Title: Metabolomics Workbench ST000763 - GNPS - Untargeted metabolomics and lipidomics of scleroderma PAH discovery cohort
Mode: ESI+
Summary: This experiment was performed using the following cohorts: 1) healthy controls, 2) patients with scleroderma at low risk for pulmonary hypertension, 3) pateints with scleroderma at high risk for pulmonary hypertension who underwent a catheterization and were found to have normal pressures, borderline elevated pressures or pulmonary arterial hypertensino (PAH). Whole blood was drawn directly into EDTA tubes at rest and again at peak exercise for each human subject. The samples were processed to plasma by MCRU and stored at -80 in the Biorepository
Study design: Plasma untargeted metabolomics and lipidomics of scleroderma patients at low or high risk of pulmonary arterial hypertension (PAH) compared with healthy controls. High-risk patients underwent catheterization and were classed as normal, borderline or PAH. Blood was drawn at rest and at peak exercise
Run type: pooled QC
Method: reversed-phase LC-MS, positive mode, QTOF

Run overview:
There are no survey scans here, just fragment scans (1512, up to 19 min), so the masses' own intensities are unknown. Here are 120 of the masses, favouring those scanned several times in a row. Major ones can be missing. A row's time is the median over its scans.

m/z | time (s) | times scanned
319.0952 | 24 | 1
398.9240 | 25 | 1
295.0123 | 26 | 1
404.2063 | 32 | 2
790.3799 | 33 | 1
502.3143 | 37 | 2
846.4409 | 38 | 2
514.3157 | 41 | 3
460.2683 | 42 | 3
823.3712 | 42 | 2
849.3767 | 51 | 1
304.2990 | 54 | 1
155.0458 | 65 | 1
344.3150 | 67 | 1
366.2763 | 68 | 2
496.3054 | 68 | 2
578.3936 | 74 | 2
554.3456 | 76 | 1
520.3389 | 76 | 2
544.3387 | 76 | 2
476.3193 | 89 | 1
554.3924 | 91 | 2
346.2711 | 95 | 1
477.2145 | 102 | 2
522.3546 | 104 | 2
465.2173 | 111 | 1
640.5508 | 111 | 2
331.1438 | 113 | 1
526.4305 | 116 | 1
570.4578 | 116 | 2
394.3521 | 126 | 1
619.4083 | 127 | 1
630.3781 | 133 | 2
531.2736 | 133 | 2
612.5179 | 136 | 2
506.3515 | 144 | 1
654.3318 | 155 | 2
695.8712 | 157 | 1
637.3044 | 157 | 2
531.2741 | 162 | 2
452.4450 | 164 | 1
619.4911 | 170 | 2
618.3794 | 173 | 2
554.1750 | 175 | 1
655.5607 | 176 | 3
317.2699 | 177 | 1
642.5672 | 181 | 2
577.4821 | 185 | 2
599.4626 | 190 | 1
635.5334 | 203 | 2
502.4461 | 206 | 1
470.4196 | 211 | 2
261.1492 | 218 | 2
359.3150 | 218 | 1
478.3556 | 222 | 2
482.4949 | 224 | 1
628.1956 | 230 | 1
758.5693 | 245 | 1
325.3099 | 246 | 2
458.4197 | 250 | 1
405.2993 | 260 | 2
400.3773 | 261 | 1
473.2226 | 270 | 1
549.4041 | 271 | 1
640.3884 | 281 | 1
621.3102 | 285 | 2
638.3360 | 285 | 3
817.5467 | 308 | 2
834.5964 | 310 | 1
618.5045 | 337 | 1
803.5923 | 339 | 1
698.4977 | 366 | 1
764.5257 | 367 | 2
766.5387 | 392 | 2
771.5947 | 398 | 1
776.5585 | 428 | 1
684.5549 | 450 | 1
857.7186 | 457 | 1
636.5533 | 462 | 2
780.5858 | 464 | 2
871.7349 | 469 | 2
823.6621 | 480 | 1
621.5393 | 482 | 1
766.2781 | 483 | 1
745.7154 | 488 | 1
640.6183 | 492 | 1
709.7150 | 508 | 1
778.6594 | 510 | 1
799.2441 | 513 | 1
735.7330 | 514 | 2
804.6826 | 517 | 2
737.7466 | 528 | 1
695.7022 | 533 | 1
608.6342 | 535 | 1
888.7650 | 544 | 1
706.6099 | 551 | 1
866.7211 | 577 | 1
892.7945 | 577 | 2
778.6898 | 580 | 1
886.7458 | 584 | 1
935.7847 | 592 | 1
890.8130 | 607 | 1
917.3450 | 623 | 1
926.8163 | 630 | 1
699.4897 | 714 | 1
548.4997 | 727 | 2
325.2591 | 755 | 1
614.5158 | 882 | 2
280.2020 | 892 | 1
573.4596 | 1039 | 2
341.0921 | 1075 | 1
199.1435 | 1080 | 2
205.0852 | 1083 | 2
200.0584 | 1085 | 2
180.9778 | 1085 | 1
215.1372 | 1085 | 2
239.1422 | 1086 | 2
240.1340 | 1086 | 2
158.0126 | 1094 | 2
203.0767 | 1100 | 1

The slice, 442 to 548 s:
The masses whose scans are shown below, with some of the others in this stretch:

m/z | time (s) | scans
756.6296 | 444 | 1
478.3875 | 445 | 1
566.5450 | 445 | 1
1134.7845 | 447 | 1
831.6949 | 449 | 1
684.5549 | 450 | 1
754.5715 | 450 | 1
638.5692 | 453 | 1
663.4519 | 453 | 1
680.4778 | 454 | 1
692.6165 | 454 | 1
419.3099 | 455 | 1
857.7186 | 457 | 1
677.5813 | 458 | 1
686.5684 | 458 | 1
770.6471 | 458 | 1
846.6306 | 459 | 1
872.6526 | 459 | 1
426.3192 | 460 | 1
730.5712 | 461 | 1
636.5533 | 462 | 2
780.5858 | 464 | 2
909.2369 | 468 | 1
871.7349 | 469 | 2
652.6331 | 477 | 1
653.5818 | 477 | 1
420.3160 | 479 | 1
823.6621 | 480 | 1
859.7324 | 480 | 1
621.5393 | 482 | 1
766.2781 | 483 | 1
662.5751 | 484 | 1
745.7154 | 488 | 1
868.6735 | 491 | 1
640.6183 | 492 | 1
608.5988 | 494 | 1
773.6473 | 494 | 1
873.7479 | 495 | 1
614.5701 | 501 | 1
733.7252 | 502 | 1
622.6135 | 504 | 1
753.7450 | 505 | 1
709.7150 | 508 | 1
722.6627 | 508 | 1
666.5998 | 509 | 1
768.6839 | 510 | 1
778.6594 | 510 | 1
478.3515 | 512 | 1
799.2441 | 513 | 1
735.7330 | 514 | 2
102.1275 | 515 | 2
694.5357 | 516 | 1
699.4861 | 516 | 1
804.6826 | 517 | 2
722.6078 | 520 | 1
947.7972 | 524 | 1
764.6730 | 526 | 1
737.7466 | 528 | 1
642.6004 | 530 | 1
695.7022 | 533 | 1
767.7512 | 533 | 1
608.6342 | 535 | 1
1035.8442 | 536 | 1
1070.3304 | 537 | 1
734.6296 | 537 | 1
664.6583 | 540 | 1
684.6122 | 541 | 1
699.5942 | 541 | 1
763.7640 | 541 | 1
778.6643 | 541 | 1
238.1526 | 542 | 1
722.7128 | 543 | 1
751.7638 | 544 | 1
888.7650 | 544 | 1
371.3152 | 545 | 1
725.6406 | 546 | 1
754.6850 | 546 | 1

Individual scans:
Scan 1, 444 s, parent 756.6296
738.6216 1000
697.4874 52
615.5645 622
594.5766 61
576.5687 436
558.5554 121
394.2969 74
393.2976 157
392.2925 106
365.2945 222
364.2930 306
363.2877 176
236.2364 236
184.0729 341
Precursor loses H2O to 738.6216, C6H12O6 to 576.5687.

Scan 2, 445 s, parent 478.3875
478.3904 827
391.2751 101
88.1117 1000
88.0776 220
Tentative composition C29H52NO4+. Estimated probability 0.87.

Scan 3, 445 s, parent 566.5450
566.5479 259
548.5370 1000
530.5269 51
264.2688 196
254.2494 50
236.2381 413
Tentatively the lipid Cer 36:1;O2 (C36H71NO3, [M+H]+). Estimated probability 0.63.

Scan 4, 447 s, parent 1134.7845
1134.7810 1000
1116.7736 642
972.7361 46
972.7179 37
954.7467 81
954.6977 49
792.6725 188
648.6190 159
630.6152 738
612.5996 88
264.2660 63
C60H112NO18+; most likely C60H111NO18 as [M+H]+. No structure assigned. Estimated probability 0.97. Likely class: Sphingolipids.
Ranked candidates for C60H111NO18 [M+H]+: CCCCCCCCCC=CCCC=CC(O)C(COC1OC(CO)C(OC2OC(CO)C(OC3OC(CO)C(O)C(O)C3O)C(O)C2O)C(O)C1O)NC(=O)CCCCCCCCCCCCCCCCCCCCCCC (13%); CCCCCCCCCCCCCCCCCCCCCCCCCCCCCC=CCCC=CC(O)C(COC1OC(CO)C(OC2OC(CO)C(OC3OC(CO)C(O)C(O)C3O)C(O)C2O)C(O)C1O)NC(=O)CCC (9%); CCCC=CCCC=CC(O)C(COC1OC(CO)C(OC2OC(CO)C(OC3OC(CO)C(O)C(O)C3O)C(O)C2O)C(O)C1O)NC(=O)CCCCCCCCCCCCCCCCCCCCCCCCCCCCC (5%); iGb3Cer d18:1/24:1, CCCCCCCCC=CCCCCCCCCCCCCCC(=O)NC(COC1OC(CO)C(OC2OC(CO)C(O)C(OC3OC(CO)C(O)C(O)C3O)C2O)C(O)C1O)C(O)C=CCCCCCCCCCCCCC (4%); CCCCCCCCCCCCCCCCCCCCCCCCCCCCC=CCCC=CC(O)C(COC1OC(CO)C(OC2OC(CO)C(OC3OC(CO)C(O)C(O)C3O)C(O)C2O)C(O)C1O)NC(=O)CCCC (4%); none of these (65%)

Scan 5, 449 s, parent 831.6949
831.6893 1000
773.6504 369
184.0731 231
Probably SM 42:1;O3, C47H95N2O7P, as [M+H]+. This scan alone may not settle the call. Estimated probability 0.77.

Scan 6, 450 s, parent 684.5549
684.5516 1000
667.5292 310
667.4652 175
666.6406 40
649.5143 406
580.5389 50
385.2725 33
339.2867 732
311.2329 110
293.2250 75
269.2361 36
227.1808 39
Fragments: 667.5292 C43H71O5+, 649.5143 C43H69O4+, 339.2867 C21H39O3+, 293.2250 C22H29+. DG 40:7, C43H70O5, [M+NH4]+; diacylglycerol by its class-specific fragments. Sum composition; the individual chains are not resolved.

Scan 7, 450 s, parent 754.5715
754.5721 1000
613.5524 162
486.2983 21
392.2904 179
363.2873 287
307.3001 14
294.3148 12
Tentatively the lipid PE O-38:4 (C43H80NO7P, [M+H]+). Estimated probability 0.60.

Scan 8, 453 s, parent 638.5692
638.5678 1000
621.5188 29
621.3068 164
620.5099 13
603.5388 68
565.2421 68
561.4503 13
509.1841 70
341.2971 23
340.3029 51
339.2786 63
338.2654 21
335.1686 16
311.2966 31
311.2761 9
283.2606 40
The ion is C39H76NO5+. This scan alone may not settle the call.

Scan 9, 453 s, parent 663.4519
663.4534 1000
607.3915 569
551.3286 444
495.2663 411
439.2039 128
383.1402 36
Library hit: Tris(2,4-di-tert-butylphenyl)phosphate; C42H63O4P; [M+H]+; CC(C)(C)c1ccc(OP(=O)(Oc2ccc(C(C)(C)C)cc2C(C)(C)C)Oc2ccc(C(C)(C)C)cc2C(C)(C)C)c(C(C)(C)C)c1. Belongs to Organic acids and derivatives > Organic phosphoric acids and derivatives.

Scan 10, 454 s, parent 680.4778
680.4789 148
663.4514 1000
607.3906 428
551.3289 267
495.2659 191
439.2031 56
Comes out with scan 9, and together they fit one molecule, C42H63O4P, as [M+H]+ there and [M+NH4]+ here. [M+NH4]+ of C42H63O4P, probably Tris(2,4-di-tert-butylphenyl)phosphate, CC(C)(C)c1ccc(OP(=O)(Oc2ccc(C(C)(C)C)cc2C(C)(C)C)Oc2ccc(C(C)(C)C)cc2C(C)(C)C)c(C(C)(C)C)c1. Estimated probability 0.73. Likely class: Organic phosphoric acids and derivatives.
Ranked candidates for C42H63O4P [M+NH4]+: Tris(2,4-di-tert-butylphenyl)phosphate, CC(C)(C)c1ccc(OP(=O)(Oc2ccc(C(C)(C)C)cc2C(C)(C)C)Oc2ccc(C(C)(C)C)cc2C(C)(C)C)c(C(C)(C)C)c1 (73%); tris(3,5-ditert-butylphenyl) phosphate, CC(C)(C)c1cc(OP(=O)(Oc2cc(C(C)(C)C)cc(C(C)(C)C)c2)Oc2cc(C(C)(C)C)cc(C(C)(C)C)c2)cc(C(C)(C)C)c1 (4%); none of these (23%)

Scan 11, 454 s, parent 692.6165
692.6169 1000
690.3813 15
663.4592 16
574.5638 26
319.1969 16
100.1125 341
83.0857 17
Fragments: 100.1125 C6H14N+, 83.0857 C6H11+. C43H82NO5+; most likely C43H81NO5 as [M+H]+. No structure assigned. Estimated probability 0.80.

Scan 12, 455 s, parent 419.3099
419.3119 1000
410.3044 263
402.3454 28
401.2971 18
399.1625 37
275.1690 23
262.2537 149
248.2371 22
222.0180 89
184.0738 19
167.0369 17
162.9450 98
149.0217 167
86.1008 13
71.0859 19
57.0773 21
Tentative composition C24H44NaO4+. This scan alone may not settle the call.

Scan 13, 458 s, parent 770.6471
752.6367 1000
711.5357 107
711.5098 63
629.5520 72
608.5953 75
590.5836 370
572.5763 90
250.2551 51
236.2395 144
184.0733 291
Assigned ions: 752.6367 C45H86NO7+, 608.5953 C39H78NO3+, 590.5836 C39H76NO2+, 572.5763 C39H74NO+. Probably HexCer 39:1;O2, C45H87NO8, as [M+H]+. Estimated probability 0.89.

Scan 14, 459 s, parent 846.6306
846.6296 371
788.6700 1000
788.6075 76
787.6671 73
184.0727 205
Tentative composition C48H90NNaO7P+. This scan alone may not settle the call. Some main peaks are unassigned, so the spectrum may be mixed.

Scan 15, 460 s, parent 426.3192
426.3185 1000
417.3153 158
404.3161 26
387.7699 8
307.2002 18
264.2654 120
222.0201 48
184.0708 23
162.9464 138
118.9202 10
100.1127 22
Precursor loses C6H10O5 to 264.2654. Low-mass fragments fit 100.1127 C6H14N+.

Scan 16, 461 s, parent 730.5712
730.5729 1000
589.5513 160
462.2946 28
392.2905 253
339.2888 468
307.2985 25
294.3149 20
Tentatively the lipid PE O-36:2 (C41H80NO7P, [M+H]+). Estimated probability 0.55.

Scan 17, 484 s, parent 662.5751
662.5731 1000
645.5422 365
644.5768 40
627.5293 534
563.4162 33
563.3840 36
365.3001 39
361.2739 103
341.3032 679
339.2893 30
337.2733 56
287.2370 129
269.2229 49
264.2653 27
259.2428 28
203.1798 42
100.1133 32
Assigned ions: 645.5422 C41H73O5+, 341.3032 C21H41O3+. Tentative composition C41H76NO5+.

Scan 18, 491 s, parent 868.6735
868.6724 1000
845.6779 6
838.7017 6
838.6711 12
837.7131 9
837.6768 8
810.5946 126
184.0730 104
Tentatively the lipid PC 40:0 (C48H96NO8P, [M+Na]+). Estimated probability 0.59.

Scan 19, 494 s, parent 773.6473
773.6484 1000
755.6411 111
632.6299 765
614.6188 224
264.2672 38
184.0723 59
Assigned ions: 755.6411 C44H88N2O5P+, 632.6299 C42H82NO2+, 614.6188 C42H80NO+. The ion is C44H90N2O6P+. Estimated probability 1.00. Likely class: Organic phosphoric acids and derivatives.

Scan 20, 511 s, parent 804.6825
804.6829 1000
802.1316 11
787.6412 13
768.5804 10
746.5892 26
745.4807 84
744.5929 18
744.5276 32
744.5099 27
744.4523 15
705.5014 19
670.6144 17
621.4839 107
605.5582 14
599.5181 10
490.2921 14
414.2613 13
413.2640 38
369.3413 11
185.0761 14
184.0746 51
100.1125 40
Assigned ions: 670.6144 C44H80NO3+, 621.4839 C34H70O7P+, 605.5582 C36H78O4P+, 599.5181 C36H72O4P+, 413.2640 C19H42O7P+, 100.1125 C6H14N+. Tentatively the lipid PC O-38:0 (C46H94NO7P, [M+H]+). Estimated probability 0.54.

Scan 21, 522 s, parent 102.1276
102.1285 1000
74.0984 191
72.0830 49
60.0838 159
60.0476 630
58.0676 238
Tentative composition C6H16N+. Some main peaks are unassigned, so the spectrum may be mixed.

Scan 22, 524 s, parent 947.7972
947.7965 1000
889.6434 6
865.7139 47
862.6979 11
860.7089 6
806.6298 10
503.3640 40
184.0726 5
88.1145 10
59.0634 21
Tentative composition C57H107N2O8+. Another ion of the same compound would help confirm this. Estimated probability 0.59.

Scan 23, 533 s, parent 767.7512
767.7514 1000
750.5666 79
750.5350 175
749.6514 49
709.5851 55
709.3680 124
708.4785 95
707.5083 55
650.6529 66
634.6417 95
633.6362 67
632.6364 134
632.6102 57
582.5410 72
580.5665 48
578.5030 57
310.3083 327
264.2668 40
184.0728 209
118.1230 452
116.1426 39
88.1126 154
Low-mass fragments fit 118.1230 C6H16NO+, 116.1426 C7H18N+, 88.1126 C5H14N+.

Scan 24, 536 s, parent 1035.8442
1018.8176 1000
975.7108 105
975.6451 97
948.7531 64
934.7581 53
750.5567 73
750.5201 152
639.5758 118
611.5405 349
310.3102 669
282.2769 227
Tentative composition C61H116N2O8P+. Estimated probability 0.64.

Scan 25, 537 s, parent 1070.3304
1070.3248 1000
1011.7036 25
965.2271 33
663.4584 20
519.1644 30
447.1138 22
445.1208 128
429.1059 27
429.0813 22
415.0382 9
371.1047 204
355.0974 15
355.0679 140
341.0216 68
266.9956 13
Likely siloxane background ion. Estimated probability 0.95.

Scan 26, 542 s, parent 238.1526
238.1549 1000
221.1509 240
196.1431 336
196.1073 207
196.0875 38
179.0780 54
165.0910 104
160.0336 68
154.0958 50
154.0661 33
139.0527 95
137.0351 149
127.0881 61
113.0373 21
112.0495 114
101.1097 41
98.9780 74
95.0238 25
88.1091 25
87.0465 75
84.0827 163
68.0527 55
Precursor loses C2H2O to 196.1431. Low-mass fragments fit 112.0495 C4H6N3O+.

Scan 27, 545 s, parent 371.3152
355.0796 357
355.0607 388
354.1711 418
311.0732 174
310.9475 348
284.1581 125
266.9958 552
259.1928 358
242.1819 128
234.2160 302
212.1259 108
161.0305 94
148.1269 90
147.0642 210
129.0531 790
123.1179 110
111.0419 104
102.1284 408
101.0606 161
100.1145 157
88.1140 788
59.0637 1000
Tentative composition C22H43O4+.

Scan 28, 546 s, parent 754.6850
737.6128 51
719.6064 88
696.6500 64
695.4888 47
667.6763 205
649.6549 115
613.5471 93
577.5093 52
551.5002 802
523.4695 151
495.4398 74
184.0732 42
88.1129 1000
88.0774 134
Fragments: 696.6500 C43H86NO5+, 551.5002 C35H67O4+, 523.4695 C33H63O4+, 495.4398 C31H59O4+. The ion is C46H92NO6+. Estimated probability 0.90.

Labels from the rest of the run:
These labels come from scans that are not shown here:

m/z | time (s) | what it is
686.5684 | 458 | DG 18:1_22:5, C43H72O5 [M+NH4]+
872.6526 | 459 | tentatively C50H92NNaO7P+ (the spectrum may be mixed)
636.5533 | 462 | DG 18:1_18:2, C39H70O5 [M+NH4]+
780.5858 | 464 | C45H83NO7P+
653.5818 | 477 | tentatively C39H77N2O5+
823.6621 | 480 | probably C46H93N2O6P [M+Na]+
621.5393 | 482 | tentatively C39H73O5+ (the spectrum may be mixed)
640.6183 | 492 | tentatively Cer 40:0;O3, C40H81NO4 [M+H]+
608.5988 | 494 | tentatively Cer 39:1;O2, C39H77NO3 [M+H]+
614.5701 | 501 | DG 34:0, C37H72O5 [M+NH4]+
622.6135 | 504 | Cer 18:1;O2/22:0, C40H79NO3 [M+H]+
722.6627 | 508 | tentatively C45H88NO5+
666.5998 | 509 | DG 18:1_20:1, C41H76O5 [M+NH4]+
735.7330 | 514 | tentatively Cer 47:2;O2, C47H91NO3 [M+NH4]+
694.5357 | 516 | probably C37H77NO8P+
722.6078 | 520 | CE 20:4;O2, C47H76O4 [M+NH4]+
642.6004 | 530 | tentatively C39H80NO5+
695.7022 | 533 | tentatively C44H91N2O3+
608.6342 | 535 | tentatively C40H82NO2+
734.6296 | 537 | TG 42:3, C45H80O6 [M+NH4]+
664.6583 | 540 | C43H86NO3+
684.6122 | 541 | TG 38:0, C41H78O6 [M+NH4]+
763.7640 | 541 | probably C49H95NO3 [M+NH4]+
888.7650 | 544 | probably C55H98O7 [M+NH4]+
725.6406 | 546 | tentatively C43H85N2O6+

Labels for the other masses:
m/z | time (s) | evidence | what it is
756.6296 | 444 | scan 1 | unknown
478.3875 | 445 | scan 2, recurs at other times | tentatively C29H52NO4+ (perhaps background, or a peak's tail)
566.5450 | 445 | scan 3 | tentatively Cer 36:1;O2, C36H71NO3 [M+H]+
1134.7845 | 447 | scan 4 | probably C60H111NO18 [M+H]+
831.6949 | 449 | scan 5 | likely SM 42:1;O3, C47H95N2O7P [M+H]+
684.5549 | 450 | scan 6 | DG 40:7, C43H70O5 [M+NH4]+
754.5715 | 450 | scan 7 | tentatively PE O-38:4, C43H80NO7P [M+H]+
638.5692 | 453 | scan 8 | probably C39H76NO5+
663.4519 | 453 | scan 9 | putatively Tris(2,4-di-tert-butylphenyl)phosphate, C42H63O4P [M+H]+, usually a lab contaminant
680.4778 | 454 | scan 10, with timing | probably [M+NH4]+ of the molecule that gives 663.4519 (putatively Tris(2,4-di-tert-butylphenyl)phosphate), usually a lab contaminant
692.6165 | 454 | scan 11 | probably C43H81NO5 [M+H]+
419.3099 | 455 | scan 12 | tentatively C24H44NaO4+
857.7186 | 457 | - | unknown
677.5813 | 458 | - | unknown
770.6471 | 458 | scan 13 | likely HexCer 39:1;O2, C45H87NO8 [M+H]+
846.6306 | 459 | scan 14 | tentatively C48H90NNaO7P+ (the spectrum may be mixed)
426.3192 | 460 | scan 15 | unknown
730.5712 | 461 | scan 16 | tentatively PE O-36:2, C41H80NO7P [M+H]+
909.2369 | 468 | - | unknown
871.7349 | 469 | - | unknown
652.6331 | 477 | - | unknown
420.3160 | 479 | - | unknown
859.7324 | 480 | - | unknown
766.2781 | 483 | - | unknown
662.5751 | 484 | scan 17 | tentatively C41H76NO5+
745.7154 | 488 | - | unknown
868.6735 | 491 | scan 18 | tentatively PC 40:0, C48H96NO8P [M+Na]+
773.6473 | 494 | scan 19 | C44H90N2O6P+
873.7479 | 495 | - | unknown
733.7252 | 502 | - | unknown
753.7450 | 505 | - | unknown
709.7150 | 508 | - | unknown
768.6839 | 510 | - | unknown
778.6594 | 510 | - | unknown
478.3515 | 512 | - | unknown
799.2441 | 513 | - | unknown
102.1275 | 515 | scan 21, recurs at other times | tentatively C6H16N+ (the spectrum may be mixed) (perhaps background, or a peak's tail)
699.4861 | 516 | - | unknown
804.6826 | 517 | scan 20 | tentatively PC O-38:0, C46H94NO7P [M+H]+
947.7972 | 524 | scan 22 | tentatively C57H107N2O8+
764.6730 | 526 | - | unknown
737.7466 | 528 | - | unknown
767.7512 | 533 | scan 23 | unknown
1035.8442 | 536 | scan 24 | tentatively C61H116N2O8P+
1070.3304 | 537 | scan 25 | probably a siloxane background ion
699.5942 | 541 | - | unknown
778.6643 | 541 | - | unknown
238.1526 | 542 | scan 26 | unknown
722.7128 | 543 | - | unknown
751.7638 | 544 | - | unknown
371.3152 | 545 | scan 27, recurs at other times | tentatively C22H43O4+ (perhaps background, or a peak's tail)
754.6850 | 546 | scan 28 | C46H92NO6+

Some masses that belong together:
- At 453 s, 2 masses probably come from one molecule, putatively Tris(2,4-di-tert-butylphenyl)phosphate (C42H63O4P), usually a lab contaminant: 663.4519 [M+H]+ and 680.4778 [M+NH4]+.